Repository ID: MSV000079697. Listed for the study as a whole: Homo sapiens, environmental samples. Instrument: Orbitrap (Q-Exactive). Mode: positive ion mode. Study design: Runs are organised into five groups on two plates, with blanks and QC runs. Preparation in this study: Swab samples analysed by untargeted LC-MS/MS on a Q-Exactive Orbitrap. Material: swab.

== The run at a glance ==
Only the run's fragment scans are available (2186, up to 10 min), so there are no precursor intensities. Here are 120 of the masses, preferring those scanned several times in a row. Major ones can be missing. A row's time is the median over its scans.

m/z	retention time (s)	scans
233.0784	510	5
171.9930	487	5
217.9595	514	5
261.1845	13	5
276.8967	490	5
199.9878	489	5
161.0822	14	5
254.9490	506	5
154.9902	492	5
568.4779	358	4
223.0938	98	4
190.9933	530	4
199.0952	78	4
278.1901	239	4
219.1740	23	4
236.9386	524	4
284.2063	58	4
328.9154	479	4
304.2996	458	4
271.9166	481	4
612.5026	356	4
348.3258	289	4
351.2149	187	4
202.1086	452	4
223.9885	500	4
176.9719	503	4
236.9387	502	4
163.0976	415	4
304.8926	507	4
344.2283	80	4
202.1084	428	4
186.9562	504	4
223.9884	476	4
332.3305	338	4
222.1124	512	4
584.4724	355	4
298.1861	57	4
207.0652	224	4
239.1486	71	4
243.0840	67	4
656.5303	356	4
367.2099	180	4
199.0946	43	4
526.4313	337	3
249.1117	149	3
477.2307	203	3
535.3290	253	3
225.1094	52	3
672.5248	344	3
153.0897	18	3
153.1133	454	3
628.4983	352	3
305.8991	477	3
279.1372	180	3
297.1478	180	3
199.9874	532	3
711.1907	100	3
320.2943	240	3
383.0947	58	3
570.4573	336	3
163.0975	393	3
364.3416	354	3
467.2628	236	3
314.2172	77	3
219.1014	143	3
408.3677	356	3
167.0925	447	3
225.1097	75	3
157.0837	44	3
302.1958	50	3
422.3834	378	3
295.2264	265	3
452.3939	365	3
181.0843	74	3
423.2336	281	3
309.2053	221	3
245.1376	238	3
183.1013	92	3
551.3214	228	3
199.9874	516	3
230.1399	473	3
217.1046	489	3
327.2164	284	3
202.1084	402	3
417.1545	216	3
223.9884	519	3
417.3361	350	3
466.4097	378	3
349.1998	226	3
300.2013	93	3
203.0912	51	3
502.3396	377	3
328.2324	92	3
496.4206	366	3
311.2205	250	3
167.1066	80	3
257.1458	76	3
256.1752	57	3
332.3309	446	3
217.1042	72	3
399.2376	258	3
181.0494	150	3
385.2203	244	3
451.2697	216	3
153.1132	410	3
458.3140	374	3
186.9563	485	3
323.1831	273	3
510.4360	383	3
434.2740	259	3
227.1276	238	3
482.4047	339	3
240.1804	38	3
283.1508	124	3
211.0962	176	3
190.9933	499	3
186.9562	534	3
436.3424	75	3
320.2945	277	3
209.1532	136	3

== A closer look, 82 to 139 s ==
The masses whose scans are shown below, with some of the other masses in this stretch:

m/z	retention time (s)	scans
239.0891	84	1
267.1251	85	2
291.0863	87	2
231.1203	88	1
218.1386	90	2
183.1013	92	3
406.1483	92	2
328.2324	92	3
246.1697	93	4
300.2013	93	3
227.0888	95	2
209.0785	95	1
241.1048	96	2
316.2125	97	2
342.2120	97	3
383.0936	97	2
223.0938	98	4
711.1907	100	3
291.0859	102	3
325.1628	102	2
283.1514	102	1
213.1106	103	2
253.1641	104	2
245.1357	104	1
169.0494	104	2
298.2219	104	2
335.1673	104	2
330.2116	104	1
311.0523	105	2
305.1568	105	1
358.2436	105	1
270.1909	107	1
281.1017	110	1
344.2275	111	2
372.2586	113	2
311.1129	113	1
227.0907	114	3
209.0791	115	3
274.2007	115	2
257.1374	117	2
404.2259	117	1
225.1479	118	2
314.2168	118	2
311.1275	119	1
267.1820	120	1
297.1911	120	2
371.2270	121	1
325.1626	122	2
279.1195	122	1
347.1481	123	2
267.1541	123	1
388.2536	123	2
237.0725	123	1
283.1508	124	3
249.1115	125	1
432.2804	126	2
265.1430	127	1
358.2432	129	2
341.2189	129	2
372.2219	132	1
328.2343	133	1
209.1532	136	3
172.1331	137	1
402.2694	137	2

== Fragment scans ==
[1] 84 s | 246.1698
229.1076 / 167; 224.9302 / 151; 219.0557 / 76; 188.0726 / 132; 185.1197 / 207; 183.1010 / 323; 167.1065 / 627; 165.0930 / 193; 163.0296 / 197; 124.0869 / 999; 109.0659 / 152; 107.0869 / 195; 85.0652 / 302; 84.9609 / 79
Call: Tentative composition C12H24NO4+.

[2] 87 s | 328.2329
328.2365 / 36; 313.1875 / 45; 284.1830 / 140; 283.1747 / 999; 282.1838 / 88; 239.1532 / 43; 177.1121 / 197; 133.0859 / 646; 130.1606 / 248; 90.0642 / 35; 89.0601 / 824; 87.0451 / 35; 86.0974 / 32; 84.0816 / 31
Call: Tentatively CCOCCOCCOCCOCCOCCOCCO (C14H30O7, [M+NH4]+).
Ranked candidates for C14H30O7 [M+NH4]+: CCOCCOCCOCCOCCOCCOCCO 61%; none of these 39%
Peak formulas, by exact mass: 89.0601 = C4H9O2+; 177.1121 = C8H17O4+; 283.1747 = C12H27O7+; 328.2365 = C14H34NO7+ precursor

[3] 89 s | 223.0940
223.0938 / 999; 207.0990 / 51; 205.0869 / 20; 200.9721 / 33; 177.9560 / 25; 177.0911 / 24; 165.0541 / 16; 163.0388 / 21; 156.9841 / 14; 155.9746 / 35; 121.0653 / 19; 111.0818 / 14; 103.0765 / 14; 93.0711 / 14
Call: Tentative composition C10H16NaO4+. A better scan would help confirm this.

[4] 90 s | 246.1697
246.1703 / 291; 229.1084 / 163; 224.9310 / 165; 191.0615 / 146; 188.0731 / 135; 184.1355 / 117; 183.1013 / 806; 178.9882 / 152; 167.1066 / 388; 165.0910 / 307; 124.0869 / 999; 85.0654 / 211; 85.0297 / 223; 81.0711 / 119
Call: C12H24NO4+; most likely C12H20O4 as [M+NH4]+. No structure assigned.

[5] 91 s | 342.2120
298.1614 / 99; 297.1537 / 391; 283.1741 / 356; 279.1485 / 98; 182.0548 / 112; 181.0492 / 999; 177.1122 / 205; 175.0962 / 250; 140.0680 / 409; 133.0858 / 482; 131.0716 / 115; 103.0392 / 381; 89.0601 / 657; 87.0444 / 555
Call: Tentative composition C14H32NO8+.
Peak formulas, by exact mass: 87.0444 = C4H7O2+; 89.0601 = C4H9O2+; 103.0392 = C4H7O3+; 175.0962 = C8H15O4+; 177.1122 = C8H17O4+; 181.0492 = C9H9O4+; 283.1741 = C12H27O7+; 297.1537 = C12H25O8+

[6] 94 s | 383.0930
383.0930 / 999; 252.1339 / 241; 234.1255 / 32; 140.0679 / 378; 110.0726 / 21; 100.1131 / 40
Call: Tentative composition C15H20NaO10+. A better scan would help confirm this.

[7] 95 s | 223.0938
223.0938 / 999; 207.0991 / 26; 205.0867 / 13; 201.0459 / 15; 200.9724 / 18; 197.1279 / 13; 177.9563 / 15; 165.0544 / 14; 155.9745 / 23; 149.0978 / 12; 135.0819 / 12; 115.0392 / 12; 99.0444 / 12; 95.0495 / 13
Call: C10H16NaO4+; most likely C10H16O4 as [M+Na]+. No structure assigned.

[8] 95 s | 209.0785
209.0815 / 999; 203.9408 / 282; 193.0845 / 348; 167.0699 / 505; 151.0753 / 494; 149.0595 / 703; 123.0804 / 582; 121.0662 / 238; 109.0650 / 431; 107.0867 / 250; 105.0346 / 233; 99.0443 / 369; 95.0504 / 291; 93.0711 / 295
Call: Small ions: 109.0650 C7H9O+, 99.0443 C5H7O2+. No formula scored well. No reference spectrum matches.

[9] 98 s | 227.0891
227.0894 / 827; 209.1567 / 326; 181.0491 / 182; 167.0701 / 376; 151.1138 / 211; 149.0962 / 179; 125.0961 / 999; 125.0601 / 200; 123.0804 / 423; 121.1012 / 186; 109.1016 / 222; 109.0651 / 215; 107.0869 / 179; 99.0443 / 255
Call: Ion formula C9H16NaO5+; adduct and structure open. Another ion of the same compound would help confirm this.

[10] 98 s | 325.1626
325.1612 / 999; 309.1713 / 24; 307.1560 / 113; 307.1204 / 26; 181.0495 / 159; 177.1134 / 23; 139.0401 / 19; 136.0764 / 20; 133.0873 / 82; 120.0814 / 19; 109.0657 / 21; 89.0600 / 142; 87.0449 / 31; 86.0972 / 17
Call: Small ions: 136.0764 C8H10NO+, 120.0814 C8H10N+, 109.0657 C7H9O+, 89.0600 C4H9O2+, 87.0449 C4H7O2+, 86.0972 C5H12N+. Possible markers: 89.0600 (polyethylene glycol unit). No formula scored well. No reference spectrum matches.

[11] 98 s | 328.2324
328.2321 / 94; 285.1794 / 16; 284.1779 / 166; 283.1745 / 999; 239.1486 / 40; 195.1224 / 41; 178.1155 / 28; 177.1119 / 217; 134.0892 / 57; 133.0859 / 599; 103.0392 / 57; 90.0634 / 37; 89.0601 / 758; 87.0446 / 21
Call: Tentatively CCOCCOCCOCCOCCOCCOCCO (C14H30O7, [M+NH4]+).
Ranked candidates for C14H30O7 [M+NH4]+: CCOCCOCCOCCOCCOCCOCCO 62%; none of these 38%
Peak formulas, by exact mass: 89.0601 = C4H9O2+; 103.0392 = C4H7O3+; 177.1119 = C8H17O4+; 195.1224 = C8H19O5+; 239.1486 = C10H23O6+; 283.1745 = C12H27O7+; 328.2321 = C14H34NO7+ precursor

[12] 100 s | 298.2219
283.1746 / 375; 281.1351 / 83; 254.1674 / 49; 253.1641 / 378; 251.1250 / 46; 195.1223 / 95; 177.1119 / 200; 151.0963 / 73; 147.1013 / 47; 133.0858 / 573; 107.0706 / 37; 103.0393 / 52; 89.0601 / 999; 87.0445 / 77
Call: Tentative composition C13H32NO6+.
Peak formulas, by exact mass: 87.0445 = C4H7O2+; 89.0601 = C4H9O2+; 103.0393 = C4H7O3+; 147.1013 = C7H15O3+; 151.0963 = C6H15O4+; 195.1223 = C8H19O5+; 253.1641 = C11H25O6+

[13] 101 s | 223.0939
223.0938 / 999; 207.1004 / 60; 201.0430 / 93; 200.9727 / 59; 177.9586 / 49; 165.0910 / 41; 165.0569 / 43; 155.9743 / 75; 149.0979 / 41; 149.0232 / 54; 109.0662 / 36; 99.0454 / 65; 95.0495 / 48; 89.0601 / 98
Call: Ion formula C10H16NaO4+; adduct and structure open. A better scan would help confirm this.

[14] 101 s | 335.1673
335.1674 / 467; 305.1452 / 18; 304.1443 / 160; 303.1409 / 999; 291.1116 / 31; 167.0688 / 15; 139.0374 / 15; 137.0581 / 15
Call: Tentative composition C13H28NaO8+. Another ion of the same compound would help confirm this.
Peak formulas, by exact mass: 303.1409 = C12H24NaO7+; 335.1674 = C13H28NaO8+ precursor

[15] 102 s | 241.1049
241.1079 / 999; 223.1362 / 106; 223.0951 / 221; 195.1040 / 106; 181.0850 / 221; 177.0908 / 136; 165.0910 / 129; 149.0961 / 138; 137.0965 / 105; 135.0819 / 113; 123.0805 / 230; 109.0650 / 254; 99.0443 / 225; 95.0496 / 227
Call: Losses from the precursor: H2O to 223.0951, C2H4O2 to 181.0850. Small ions: 99.0443 C5H7O2+. No formula scored well. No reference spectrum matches.

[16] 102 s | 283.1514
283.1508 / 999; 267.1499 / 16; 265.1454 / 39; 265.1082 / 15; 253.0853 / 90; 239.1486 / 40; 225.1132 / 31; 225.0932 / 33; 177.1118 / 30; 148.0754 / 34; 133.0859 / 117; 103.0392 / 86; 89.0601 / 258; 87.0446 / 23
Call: Tentative composition C13H24NaO5+.
Peak formulas, by exact mass: 87.0446 = C4H7O2+; 89.0601 = C4H9O2+; 103.0392 = C4H7O3+; 177.1118 = C8H17O4+; 283.1508 = C13H24NaO5+ precursor

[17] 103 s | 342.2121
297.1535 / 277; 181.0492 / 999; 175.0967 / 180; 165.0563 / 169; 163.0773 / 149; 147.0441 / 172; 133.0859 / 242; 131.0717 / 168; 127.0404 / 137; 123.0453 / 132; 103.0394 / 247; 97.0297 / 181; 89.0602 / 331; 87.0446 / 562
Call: Tentative composition C14H32NO8+.
Peak formulas, by exact mass: 87.0446 = C4H7O2+; 89.0602 = C4H9O2+; 103.0394 = C4H7O3+; 147.0441 = C9H7O2+; 175.0967 = C8H15O4+; 181.0492 = C9H9O4+; 297.1535 = C12H25O8+

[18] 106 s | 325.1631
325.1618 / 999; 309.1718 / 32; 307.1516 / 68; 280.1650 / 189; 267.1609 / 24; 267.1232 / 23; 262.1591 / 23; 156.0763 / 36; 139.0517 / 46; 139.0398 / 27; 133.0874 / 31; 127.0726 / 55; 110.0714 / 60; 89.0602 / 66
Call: C15H26NaO6+; most likely C15H26O6 as [M+Na]+. No structure assigned. A better scan would help confirm this.
Peak formulas, by exact mass: 89.0602 = C4H9O2+; 127.0726 = C5H12NaO2+; 139.0398 = C7H7O3+; 307.1516 = C15H24NaO5+; 325.1618 = C15H26NaO6+ precursor

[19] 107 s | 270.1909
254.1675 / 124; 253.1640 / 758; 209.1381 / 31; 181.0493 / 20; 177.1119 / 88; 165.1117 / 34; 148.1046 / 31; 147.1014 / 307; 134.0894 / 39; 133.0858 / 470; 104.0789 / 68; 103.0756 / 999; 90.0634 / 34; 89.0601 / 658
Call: [M+NH4]+ of C11H24O6: 2,5,8,11,14-Pentaoxahexadecan-16-ol, COCCOCCOCCOCCOCCO.
Ranked candidates for C11H24O6 [M+NH4]+: 2,5,8,11,14-Pentaoxahexadecan-16-ol, COCCOCCOCCOCCOCCO 95%; none of these 5%
Peak formulas, by exact mass: 89.0601 = C4H9O2+; 103.0756 = C5H11O2+ (*CCOCCOC); 147.1014 = C7H15O3+ (*CCOCCOCCOC); 177.1119 = C8H17O4+; 253.1640 = C11H25O6+

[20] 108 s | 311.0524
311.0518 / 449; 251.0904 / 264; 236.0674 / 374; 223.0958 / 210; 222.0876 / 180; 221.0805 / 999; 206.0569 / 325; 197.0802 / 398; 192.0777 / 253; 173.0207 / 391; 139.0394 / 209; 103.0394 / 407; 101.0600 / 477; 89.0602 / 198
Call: Ion formula C15H12NaO6+; adduct and structure open. Another ion of the same compound would help confirm this.

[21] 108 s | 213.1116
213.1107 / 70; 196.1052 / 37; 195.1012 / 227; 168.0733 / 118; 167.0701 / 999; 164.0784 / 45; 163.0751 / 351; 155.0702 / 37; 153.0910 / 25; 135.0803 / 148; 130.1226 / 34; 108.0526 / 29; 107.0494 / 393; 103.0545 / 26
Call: Tentatively 4-(3-hydroxypropyl)-2,6-dimethoxyphenol, COc1cc(CCCO)cc(OC)c1O (C11H16O4, [M+H]+). Class: Phenols.
Ranked candidates for C11H16O4 [M+H]+: 4-(3-hydroxypropyl)-2,6-dimethoxyphenol, COc1cc(CCCO)cc(OC)c1O 68%; none of these 32%
Peak formulas, by exact mass: 107.0494 = C7H7O+; 135.0803 = C9H11O+; 163.0751 = C10H11O2+; 167.0701 = C9H11O3+; 195.1012 = C11H15O3+; 213.1107 = C11H17O4+ precursor

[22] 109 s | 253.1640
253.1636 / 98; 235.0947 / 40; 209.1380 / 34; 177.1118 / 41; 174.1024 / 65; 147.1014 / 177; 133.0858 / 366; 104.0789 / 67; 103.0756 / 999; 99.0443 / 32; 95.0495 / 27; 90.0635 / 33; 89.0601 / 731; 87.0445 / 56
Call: Appears at about the same time as scan 19, and the two masses fit one molecule, C11H24O6, as [M+NH4]+ there and [M+H]+ here. So this ion is probably C11H25O6+.
Peak formulas, by exact mass: 87.0445 = C4H7O2+; 89.0601 = C4H9O2+; 103.0756 = C5H11O2+; 147.1014 = C7H15O3+; 177.1118 = C8H17O4+; 253.1636 = C11H25O6+ precursor

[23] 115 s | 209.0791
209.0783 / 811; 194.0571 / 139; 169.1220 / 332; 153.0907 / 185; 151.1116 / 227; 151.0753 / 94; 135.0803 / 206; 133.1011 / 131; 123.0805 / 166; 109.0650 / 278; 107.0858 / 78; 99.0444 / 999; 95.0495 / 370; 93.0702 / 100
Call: Losses from the precursor: C2H2O3 to 135.0803. Small ions: 123.0805 C8H11O+, 109.0650 C7H9O+, 107.0858 C8H11+, 99.0444 C5H7O2+, 95.0495 C6H7O+, 93.0702 C7H9+. No formula scored well. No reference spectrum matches.

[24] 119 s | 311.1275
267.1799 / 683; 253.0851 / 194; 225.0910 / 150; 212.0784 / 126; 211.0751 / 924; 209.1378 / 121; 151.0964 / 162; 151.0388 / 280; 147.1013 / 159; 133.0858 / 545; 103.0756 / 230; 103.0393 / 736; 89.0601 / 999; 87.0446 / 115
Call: Formula only (level 4): ion C19H19O4+; adduct uncertain.
Peak formulas, by exact mass: 87.0446 = C4H7O2+; 103.0393 = C4H7O3+; 103.0756 = C5H11O2+; 151.0388 = C8H7O3+; 211.0751 = C14H11O2+; 225.0910 = C15H13O2+; 253.0851 = C16H13O3+

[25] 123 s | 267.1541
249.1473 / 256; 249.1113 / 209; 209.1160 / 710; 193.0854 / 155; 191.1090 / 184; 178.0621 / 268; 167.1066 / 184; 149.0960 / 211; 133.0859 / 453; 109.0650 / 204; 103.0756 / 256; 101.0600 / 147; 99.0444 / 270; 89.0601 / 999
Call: Small ions: 109.0650 C7H9O+, 103.0756 C5H11O2+, 101.0600 C5H9O2+, 89.0601 C4H9O2+. Possible markers: 89.0601 (polyethylene glycol unit). No formula scored well. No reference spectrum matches.

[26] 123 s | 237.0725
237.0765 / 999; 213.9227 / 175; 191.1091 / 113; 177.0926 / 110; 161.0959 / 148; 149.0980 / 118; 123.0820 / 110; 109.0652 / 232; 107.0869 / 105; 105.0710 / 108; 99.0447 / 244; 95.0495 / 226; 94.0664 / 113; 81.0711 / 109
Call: Small ions: 109.0652 C7H9O+, 99.0447 C5H7O2+, 95.0495 C6H7O+. No formula scored well. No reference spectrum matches.

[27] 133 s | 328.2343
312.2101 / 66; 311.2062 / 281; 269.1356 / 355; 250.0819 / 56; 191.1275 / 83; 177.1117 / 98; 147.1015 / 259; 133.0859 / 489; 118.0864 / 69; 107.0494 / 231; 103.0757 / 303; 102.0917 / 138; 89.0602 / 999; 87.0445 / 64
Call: C14H34NO7+; most likely C14H30O7 as [M+NH4]+. No structure assigned. Class: Organooxygen compounds.
Ranked candidates for C14H30O7 [M+NH4]+: OCCCOCCOCCOCCOCCOCCCO 10%; OCCCOCCCOCCOCCOCCOCCO (in silico) 5%; CC(O)COC(C)COCCOCCOCCOCCO (in silico) 4%; none of these 81%
Peak formulas, by exact mass: 87.0445 = C4H7O2+; 89.0602 = C4H9O2+; 103.0757 = C5H11O2+; 107.0494 = C7H7O+; 147.1015 = C7H15O3+; 177.1117 = C8H17O4+; 311.2062 = C14H31O7+

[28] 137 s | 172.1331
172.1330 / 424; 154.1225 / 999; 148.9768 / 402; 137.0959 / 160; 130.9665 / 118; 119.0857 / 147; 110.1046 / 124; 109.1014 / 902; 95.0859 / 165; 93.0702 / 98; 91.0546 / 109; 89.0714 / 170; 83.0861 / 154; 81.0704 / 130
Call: C9H18NO2+; most likely C9H17NO2 as [M+H]+. No structure assigned.
Peak formulas, by exact mass: 81.0704 = C6H9+; 83.0861 = C6H11+; 91.0546 = C7H7+; 93.0702 = C7H9+; 95.0859 = C7H11+; 109.1014 = C8H13+; 119.0857 = C9H11+; 137.0959 = C9H13O+; 154.1225 = C9H16NO+; 172.1330 = C9H18NO2+ precursor

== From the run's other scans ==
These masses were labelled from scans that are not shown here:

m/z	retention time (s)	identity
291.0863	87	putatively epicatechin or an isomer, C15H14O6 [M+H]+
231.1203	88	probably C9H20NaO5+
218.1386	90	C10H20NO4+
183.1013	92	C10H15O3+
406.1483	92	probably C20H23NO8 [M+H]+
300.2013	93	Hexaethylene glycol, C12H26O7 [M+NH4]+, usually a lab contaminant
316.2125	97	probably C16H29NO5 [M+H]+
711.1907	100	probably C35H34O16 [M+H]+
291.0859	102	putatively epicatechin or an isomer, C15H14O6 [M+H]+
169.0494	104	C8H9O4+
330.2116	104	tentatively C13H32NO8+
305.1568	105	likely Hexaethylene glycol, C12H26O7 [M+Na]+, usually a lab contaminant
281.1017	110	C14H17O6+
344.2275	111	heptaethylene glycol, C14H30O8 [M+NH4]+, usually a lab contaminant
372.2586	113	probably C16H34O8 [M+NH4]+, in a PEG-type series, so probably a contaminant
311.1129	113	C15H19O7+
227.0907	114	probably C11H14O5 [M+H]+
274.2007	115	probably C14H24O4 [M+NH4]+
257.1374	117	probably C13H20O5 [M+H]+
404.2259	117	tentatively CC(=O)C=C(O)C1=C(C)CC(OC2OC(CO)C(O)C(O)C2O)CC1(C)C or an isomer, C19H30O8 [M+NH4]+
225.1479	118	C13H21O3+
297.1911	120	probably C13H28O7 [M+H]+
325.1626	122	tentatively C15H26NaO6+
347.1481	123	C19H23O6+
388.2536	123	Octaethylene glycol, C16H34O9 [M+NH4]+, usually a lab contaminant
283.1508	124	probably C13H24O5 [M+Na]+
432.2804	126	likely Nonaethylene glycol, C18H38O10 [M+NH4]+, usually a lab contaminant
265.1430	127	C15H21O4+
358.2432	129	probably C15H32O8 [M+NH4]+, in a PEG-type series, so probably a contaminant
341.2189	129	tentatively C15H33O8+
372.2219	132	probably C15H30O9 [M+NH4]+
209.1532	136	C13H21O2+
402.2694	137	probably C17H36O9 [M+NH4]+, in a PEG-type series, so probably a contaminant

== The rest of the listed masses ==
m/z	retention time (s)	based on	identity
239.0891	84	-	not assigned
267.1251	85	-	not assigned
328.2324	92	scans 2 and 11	tentatively CCOCCOCCOCCOCCOCCOCCO, C14H30O7 [M+NH4]+, usually a lab contaminant
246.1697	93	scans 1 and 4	probably C12H20O4 [M+NH4]+
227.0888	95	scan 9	probably C9H16NaO5+
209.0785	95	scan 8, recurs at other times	not assigned (perhaps background, or a peak's tail)
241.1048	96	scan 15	not assigned
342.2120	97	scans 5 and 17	tentatively C14H32NO8+
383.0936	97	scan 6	tentatively C15H20NaO10+
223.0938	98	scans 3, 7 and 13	probably C10H16O4 [M+Na]+
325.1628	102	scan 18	probably C15H26O6 [M+Na]+
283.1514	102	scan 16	tentatively C13H24NaO5+
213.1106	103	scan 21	tentatively 4-(3-hydroxypropyl)-2,6-dimethoxyphenol, C11H16O4 [M+H]+
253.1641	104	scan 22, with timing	probably [M+H]+ of the molecule that gives 270.1909 (2,5,8,11,14-Pentaoxahexadecan-16-ol), usually a lab contaminant
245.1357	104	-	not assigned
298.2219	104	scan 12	tentatively C13H32NO6+
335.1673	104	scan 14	tentatively C13H28NaO8+
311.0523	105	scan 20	probably C15H12NaO6+
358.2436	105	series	probably an ethoxylated polymer, one of a series with steps of C2H4O
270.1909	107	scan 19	2,5,8,11,14-Pentaoxahexadecan-16-ol, C11H24O6 [M+NH4]+, usually a lab contaminant
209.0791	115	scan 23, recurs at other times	not assigned (perhaps background, or a peak's tail)
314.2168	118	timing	probably [M+NH4]+ of the molecule that gives 297.1911 (C13H28O7)
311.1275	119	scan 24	C19H19O4+
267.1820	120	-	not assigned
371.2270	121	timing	probably [M+H]+ of the molecule that gives 388.2536 (Octaethylene glycol), usually a lab contaminant
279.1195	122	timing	probably [M+Na]+ of the molecule that gives 257.1374 (C13H20O5)
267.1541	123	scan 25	not assigned
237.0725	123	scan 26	not assigned
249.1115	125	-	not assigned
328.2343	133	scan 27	probably C14H30O7 [M+NH4]+, in a PEG-type series, so probably a contaminant
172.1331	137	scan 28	probably C9H17NO2 [M+H]+

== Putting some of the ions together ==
- At 107 s, 2 masses probably come from one molecule, 2,5,8,11,14-Pentaoxahexadecan-16-ol (C11H24O6), usually a lab contaminant: 270.1909 [M+NH4]+ and 253.1641 [M+H]+.
- At 117 s, 2 masses probably come from one molecule, C13H20O5: 257.1374 [M+H]+ and 279.1195 [M+Na]+.
- At 120 s, 2 masses probably come from one molecule, C13H28O7: 297.1911 [M+H]+ and 314.2168 [M+NH4]+.
- At 123 s, 2 masses probably come from one molecule, Octaethylene glycol (C16H34O9), usually a lab contaminant: 388.2536 [M+NH4]+ and 371.2270 [M+H]+.